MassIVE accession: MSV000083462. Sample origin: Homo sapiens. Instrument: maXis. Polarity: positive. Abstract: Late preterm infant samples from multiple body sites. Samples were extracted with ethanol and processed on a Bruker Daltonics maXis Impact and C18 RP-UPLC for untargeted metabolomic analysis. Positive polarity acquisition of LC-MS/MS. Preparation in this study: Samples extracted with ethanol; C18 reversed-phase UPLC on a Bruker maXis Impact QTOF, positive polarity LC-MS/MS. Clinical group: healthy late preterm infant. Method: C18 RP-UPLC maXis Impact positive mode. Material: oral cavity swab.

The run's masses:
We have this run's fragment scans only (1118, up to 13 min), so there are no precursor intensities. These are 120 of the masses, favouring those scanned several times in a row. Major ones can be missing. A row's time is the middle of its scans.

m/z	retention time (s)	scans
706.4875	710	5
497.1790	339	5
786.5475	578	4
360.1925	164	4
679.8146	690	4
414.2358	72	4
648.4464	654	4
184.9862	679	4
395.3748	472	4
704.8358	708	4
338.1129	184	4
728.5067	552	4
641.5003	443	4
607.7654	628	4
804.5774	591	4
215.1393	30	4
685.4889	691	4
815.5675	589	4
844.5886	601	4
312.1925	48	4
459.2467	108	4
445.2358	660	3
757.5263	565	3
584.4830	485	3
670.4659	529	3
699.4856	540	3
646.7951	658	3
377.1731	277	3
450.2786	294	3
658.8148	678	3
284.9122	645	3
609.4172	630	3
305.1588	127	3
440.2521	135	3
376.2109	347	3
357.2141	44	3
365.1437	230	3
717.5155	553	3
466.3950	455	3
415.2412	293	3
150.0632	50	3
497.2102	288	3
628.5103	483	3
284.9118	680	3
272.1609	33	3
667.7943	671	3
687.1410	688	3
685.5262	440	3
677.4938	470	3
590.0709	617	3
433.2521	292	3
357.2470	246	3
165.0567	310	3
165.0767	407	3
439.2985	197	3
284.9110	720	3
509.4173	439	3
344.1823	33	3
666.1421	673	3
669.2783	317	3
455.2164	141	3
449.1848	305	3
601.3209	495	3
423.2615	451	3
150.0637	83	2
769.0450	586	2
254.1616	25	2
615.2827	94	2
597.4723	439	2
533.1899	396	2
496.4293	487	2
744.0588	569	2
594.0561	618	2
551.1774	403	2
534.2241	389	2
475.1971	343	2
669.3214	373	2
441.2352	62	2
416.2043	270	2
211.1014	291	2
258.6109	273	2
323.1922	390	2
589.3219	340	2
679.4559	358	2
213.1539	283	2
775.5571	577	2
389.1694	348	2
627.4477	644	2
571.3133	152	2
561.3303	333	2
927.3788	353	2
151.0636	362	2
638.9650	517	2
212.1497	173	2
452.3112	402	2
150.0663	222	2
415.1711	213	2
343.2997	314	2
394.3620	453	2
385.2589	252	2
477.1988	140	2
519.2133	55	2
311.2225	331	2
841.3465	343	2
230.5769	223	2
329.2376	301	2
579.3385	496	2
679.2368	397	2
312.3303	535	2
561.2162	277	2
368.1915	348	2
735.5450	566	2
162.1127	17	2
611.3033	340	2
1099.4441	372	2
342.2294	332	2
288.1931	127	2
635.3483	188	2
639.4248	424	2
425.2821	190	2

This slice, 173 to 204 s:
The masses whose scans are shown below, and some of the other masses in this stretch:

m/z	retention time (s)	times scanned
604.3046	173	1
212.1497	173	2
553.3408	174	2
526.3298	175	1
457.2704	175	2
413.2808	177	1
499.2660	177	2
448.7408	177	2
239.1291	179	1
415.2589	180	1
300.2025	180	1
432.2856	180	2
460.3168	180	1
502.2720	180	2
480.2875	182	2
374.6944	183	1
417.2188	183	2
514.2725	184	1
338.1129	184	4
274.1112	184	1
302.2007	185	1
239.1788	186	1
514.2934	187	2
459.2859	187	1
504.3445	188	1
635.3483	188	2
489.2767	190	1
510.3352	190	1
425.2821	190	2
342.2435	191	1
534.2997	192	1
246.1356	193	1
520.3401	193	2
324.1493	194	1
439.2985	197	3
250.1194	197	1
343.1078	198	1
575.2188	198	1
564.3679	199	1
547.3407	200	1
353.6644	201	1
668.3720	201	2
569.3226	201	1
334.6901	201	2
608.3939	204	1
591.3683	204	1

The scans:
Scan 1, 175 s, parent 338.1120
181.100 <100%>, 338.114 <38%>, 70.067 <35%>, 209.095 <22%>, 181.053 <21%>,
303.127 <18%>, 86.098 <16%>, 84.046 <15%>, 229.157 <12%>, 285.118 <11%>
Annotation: Low-mass fragments fit 84.046 C4H6NO+, 70.067 C4H8N+. Formula: undetermined. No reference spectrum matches.

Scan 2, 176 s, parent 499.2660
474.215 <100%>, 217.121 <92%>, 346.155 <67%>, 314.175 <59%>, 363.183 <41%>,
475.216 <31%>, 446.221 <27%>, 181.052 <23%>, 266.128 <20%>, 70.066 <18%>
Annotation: Low-mass fragments fit 70.066 C4H8N+. Formula: undetermined. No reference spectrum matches.

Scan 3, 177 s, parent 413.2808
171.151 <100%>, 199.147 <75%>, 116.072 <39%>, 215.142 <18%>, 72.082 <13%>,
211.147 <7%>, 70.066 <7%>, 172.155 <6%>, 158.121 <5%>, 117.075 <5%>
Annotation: Ion C20H37N4O5+, likely [M+H]+ of C20H36N4O5; structure open. A better scan would help confirm this. (p = 0.76).
Ranked candidates for C20H36N4O5 [M+H]+:
0.14 CC(C)C(N)C(=O)NC(C(=O)NC(C(=O)N1CCCC1C(=O)O)C(C)C)C(C)C (in silico)
0.86 not listed
Peak assignments:
215.142: C15H19O+
211.147: C16H19+
199.147: C15H19+
116.072: C5H10NO2+
72.082: C4H10N+
70.066: C4H8N+

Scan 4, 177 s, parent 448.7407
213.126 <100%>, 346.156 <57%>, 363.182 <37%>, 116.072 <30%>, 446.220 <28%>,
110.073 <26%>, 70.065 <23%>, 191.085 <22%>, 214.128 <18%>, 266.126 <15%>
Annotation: Low-mass fragments fit 116.072 C5H10NO2+, 70.065 C4H8N+. Formula: undetermined. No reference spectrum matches.

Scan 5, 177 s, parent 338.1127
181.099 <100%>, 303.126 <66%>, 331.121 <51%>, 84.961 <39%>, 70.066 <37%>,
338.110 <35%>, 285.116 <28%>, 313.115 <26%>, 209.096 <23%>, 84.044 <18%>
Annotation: Low-mass fragments fit 70.066 C4H8N+. Formula: undetermined. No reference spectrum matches.

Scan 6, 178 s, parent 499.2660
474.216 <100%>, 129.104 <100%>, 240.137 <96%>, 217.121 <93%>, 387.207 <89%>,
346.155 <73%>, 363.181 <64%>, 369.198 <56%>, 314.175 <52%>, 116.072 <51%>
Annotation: Low-mass fragments fit 129.104 C6H13N2O+, 116.072 C5H10NO2+. Formula: undetermined. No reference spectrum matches.

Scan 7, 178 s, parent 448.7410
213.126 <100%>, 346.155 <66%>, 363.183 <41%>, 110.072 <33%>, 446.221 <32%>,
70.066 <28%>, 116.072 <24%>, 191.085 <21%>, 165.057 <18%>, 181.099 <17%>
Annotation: Low-mass fragments fit 116.072 C5H10NO2+, 70.066 C4H8N+. Formula: undetermined. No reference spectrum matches.

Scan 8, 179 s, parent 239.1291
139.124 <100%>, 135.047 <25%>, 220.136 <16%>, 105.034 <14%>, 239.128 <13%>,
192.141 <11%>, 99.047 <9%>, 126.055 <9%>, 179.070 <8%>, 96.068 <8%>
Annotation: Best ion formula, uncertain: C13H19O4+. A better scan would help confirm this. Much of the strong signal is not assigned to this ion.

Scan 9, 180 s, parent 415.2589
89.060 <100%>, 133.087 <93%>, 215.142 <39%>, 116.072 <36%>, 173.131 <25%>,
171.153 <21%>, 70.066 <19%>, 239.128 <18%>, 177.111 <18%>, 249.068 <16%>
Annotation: Low-mass fragments fit 116.072 C5H10NO2+, 89.060 C4H9O2+, 70.066 C4H8N+. Formula: undetermined. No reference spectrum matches.

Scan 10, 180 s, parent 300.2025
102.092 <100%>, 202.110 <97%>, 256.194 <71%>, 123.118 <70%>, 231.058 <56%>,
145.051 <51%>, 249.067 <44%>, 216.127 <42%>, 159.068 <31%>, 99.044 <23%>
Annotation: Low-mass fragments fit 123.118 C9H15+. Formula: undetermined. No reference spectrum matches.

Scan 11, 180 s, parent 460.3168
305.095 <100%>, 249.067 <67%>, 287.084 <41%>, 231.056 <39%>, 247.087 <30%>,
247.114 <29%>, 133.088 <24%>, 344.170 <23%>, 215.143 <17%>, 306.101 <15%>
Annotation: Best ion formula, uncertain: C20H46NO10+. A better scan would help confirm this. Much of the strong signal is not assigned to this ion.

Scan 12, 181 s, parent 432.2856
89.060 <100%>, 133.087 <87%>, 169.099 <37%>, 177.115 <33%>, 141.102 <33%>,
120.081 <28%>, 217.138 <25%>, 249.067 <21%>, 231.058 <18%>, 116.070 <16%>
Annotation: Best ion formula, uncertain: C18H42NO10+. This ion alone may not settle the call. (p = 0.83).
Peak assignments:
169.099: C13H13+
133.087: C6H13O3+
89.060: C4H9O2+

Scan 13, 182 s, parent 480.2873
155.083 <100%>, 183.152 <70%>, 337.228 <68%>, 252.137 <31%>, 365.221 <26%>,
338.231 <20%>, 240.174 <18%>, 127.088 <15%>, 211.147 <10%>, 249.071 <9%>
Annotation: Tentatively CCC(C)C(NC(=O)C1CCCN1C(=O)CNC(=O)C1CCCN1)C(=O)N1CCCC1C(=O)O or a related isomer (C23H37N5O6, [M+H]+). (p = 0.55). Likely class: Polypeptides.
Peak assignments:
337.228: C22H29N2O+
252.137: C17H18NO+
240.174: C17H22N+
211.147: C16H19+
155.083: C7H11N2O2+
127.088: C6H11N2O+

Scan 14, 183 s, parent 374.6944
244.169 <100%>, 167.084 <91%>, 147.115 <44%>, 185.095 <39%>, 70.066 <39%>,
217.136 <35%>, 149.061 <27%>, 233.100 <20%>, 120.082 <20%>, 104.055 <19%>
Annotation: Low-mass fragments fit 70.066 C4H8N+. Formula: undetermined. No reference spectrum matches.

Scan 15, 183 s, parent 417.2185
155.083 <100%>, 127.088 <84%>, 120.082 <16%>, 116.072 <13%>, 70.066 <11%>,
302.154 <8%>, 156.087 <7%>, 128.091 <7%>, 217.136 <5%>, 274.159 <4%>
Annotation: Ion C21H29N4O5+, likely [M+H]+ of C21H28N4O5; structure open. Much of the strong signal is not assigned to this ion.

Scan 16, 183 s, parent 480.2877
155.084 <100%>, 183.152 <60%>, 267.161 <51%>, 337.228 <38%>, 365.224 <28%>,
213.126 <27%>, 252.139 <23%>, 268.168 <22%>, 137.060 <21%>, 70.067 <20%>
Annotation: Tentatively CCC(C)C(NC(=O)C1CCCN1C(=O)CNC(=O)C1CCCN1)C(=O)N1CCCC1C(=O)O or a related isomer (C23H37N5O6, [M+H]+). (p = 0.51). Likely class: Polypeptides. A better scan would help confirm this.
Peak assignments:
337.228: C22H29N2O+
267.161: C15H23O4+
252.139: C17H18NO+
155.084: C12H11+
137.060: C8H9O2+

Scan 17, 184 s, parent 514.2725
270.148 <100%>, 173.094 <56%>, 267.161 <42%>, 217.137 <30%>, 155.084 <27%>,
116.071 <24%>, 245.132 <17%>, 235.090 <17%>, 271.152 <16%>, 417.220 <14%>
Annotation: Low-mass fragments fit 116.071 C5H10NO2+. Formula: undetermined. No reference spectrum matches.

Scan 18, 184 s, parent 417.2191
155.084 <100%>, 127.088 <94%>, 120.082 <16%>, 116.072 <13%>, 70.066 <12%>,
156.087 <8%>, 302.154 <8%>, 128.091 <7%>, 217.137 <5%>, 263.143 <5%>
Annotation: Ion C21H29N4O5+, likely [M+H]+ of C21H28N4O5; structure open. (p = 0.99). Likely class: Polypeptides.
Ranked candidates for C21H28N4O5 [M+H]+:
0.21 NCC(=O)N1CCCC1C(=O)NC(Cc1ccccc1)C(=O)N1CCCC1C(=O)O (in silico)
0.79 not listed
Peak assignments:
263.143: C19H19O+
127.088: C6H11N2O+
120.082: C8H10N+
116.072: C5H10NO2+
70.066: C4H8N+

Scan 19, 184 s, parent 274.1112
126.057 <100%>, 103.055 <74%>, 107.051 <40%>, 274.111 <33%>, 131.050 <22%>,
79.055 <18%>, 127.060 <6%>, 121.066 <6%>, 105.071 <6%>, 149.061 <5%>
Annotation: Composition C15H16NO4+; not identified further. (p = 0.99).
Peak assignments:
149.061: C9H9O2+
131.050: C9H7O+
121.066: C8H9O+
107.051: C7H7O+
105.071: C8H9+
103.055: C8H7+
79.055: C6H7+

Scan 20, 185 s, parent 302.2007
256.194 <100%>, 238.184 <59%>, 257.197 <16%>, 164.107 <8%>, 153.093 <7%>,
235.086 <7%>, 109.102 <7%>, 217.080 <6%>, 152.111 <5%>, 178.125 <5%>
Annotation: Mass differences fit CH2O2 to 256.194, CH2O2 + H2O to 238.184. Low-mass fragments fit 109.102 C8H13+. Formula: undetermined. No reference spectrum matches.

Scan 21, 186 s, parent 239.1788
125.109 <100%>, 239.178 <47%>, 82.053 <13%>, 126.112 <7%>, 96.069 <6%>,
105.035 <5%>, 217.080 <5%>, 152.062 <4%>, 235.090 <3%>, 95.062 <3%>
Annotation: Best ion formula, uncertain: C13H23N2O2+. A better scan would help confirm this. (p = 0.68).
Peak assignments:
125.109: C7H13N2+

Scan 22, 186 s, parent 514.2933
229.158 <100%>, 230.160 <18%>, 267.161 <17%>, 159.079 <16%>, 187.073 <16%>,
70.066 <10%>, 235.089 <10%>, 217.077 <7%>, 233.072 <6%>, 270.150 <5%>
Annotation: Composition C23H40N5O8+; not identified further. A better scan would help confirm this. (p = 0.96).
Peak assignments:
270.150: C17H20NO2+
235.089: C15H11N2O+
229.158: C16H21O+
70.066: C4H8N+

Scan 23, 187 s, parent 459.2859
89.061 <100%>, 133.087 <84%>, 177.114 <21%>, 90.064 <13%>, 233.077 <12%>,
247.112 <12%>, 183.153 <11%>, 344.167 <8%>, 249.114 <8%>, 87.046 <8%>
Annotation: [M+H]+ of C20H42O11, probably decaethylene glycol, OCCOCCOCCOCCOCCOCCOCCOCCOCCOCCO. (p = 0.83). Likely class: Organooxygen compounds.
Ranked candidates for C20H42O11 [M+H]+:
0.83 decaethylene glycol, OCCOCCOCCOCCOCCOCCOCCOCCOCCOCCO
0.17 not listed
Peak assignments:
249.114: C14H17O4+
133.087: C6H13O3+
89.061: C4H9O2+

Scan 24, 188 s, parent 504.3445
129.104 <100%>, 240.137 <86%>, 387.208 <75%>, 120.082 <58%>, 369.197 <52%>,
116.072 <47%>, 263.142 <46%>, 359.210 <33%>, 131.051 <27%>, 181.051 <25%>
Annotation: Best ion formula, uncertain: C22H50NO11+. (p = 0.88). Likely class: Organooxygen compounds. A better scan would help confirm this.
Peak assignments:
263.142: C19H19O+
240.137: C16H18NO+
181.051: C9H9O4+

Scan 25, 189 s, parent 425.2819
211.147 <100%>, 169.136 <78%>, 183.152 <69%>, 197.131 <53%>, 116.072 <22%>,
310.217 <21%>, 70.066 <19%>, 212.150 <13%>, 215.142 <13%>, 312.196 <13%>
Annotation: Low-mass fragments fit 116.072 C5H10NO2+, 70.066 C4H8N+. Formula: undetermined. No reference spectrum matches.

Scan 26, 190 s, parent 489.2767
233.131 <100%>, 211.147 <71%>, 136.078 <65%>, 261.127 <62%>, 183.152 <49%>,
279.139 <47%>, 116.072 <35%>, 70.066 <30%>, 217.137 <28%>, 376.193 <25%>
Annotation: Tentatively CC(C)CC(N)C(=O)N1CCCC1C(=O)NC(Cc1ccc(O)cc1)C(=O)N1CCCC1C(=O)O or a related isomer (C25H36N4O6, [M+H]+). (p = 0.52). Likely class: Polypeptides. A better scan would help confirm this.
Ranked candidates for C25H36N4O6 [M+H]+:
0.27 CC(C)CC(N)C(=O)N1CCCC1C(=O)NC(Cc1ccc(O)cc1)C(=O)N1CCCC1C(=O)O
0.04 CCC(C)C(N)C(=O)N1CCCC1C(=O)NC(Cc1ccc(O)cc1)C(=O)N1CCCC1C(=O)O (in silico)
0.69 not listed
Peak assignments:
376.193: C24H26NO3+
279.139: C19H19O2+
261.127: C19H17O+
233.131: C18H17+
211.147: C16H19+
116.072: C5H10NO2+
70.066: C4H8N+

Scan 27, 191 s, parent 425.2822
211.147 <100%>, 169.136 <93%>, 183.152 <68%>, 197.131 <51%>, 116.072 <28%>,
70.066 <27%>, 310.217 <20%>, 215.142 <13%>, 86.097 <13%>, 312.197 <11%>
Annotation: Low-mass fragments fit 116.072 C5H10NO2+, 86.097 C5H12N+, 70.066 C4H8N+. Formula: undetermined. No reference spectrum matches.

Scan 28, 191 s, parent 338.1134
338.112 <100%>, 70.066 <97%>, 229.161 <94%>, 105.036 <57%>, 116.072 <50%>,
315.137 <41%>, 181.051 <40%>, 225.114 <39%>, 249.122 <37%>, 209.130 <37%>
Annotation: Low-mass fragments fit 70.066 C4H8N+. Formula: undetermined. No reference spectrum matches.

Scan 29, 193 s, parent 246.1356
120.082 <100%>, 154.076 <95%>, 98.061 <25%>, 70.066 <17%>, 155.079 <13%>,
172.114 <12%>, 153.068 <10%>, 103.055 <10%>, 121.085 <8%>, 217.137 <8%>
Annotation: Low-mass fragments fit 70.066 C4H8N+. Formula: undetermined. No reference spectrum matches.

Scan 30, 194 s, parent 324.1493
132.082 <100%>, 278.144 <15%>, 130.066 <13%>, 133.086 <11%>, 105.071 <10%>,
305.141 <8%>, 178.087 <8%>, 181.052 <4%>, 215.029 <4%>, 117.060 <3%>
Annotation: Mass differences fit CH2O2 to 278.144. Candidate ion formulas, none certain: C13H26NO6S+ 0.32. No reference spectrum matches.

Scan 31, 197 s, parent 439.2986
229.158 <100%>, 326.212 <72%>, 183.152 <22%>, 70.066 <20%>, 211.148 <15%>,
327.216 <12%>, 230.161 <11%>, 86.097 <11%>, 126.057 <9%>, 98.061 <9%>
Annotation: Low-mass fragments fit 126.057 C6H8NO2+, 86.097 C5H12N+, 70.066 C4H8N+. Formula: undetermined. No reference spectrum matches.

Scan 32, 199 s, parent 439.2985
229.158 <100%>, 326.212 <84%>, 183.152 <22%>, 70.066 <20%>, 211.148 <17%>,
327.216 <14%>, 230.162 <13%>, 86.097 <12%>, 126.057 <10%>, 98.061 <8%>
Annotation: Low-mass fragments fit 86.097 C5H12N+, 70.066 C4H8N+. Candidate ion formulas, none certain: C27H39N2O3+ 0.08. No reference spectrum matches.

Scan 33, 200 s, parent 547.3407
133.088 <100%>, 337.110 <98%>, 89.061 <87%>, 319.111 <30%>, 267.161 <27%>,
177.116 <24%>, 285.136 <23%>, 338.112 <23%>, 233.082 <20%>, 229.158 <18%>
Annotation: Low-mass fragments fit 89.061 C4H9O2+. Formula: undetermined. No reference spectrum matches.

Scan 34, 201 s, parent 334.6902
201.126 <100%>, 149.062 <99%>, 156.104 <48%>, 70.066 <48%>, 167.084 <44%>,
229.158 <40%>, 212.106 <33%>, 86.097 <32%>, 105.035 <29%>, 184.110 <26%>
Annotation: Low-mass fragments fit 86.097 C5H12N+, 70.066 C4H8N+. Formula: undetermined. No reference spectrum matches.

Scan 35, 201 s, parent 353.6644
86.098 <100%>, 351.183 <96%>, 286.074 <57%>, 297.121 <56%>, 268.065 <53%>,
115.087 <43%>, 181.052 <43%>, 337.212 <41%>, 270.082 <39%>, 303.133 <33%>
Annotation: Low-mass fragments fit 115.087 C5H11N2O+, 86.098 C5H12N+. Formula: undetermined. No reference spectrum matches.

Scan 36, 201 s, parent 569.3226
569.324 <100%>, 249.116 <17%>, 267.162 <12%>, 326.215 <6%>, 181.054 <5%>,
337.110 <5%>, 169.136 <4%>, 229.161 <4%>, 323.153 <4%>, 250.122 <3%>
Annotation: Formula: undetermined. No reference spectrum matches.

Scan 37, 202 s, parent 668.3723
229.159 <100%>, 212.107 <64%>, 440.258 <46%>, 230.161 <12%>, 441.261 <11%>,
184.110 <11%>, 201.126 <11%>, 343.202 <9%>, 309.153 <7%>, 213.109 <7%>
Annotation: Candidate ion formulas, none certain: C40H50N3O6+ 0.10. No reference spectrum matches.

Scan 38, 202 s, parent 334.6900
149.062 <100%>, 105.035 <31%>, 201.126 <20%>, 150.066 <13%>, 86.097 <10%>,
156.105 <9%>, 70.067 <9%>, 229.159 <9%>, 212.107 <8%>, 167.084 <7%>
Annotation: Low-mass fragments fit 86.097 C5H12N+, 70.067 C4H8N+. Formula: undetermined. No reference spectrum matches.

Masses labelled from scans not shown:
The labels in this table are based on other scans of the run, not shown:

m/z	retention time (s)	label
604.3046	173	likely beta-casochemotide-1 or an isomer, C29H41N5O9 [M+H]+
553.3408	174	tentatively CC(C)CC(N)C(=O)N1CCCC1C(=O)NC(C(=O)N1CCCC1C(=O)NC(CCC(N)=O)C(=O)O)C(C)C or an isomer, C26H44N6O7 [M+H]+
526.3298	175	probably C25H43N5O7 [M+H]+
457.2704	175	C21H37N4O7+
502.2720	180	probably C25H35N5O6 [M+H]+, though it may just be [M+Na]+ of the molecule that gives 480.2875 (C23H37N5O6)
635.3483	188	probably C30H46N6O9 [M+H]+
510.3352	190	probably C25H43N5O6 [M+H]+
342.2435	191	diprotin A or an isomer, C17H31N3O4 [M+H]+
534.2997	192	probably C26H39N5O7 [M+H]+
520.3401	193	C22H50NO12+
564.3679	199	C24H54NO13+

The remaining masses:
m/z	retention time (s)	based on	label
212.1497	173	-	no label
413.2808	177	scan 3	probably C20H36N4O5 [M+H]+
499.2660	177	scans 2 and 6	no label
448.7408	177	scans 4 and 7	no label
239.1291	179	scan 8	tentatively C13H19O4+ (the spectrum may be mixed)
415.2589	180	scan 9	no label
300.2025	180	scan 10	no label
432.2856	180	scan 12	tentatively C18H42NO10+
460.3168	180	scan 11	tentatively C20H46NO10+ (the spectrum may be mixed)
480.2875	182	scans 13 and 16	tentatively CCC(C)C(NC(=O)C1CCCN1C(=O)CNC(=O)C1CCCN1)C(=O)N1CCCC1C(=O)O or an isomer, C23H37N5O6 [M+H]+
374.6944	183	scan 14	no label
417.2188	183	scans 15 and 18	probably C21H28N4O5 [M+H]+ (the spectrum may be mixed)
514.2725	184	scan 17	no label
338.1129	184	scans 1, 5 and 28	no label
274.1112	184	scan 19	C15H16NO4+
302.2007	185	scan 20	no label
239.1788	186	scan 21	tentatively C13H23N2O2+
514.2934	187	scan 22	probably C23H40N5O8+
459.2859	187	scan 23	likely decaethylene glycol, C20H42O11 [M+H]+, usually a lab contaminant
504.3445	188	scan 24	tentatively C22H50NO11+
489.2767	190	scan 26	tentatively CC(C)CC(N)C(=O)N1CCCC1C(=O)NC(Cc1ccc(O)cc1)C(=O)N1CCCC1C(=O)O or an isomer, C25H36N4O6 [M+H]+
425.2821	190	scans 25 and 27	no label
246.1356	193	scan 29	no label
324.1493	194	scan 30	no label
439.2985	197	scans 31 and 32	no label
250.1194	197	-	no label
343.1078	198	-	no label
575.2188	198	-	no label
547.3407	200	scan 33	no label
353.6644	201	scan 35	no label
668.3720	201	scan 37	no label
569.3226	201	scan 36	no label
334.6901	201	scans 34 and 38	no label
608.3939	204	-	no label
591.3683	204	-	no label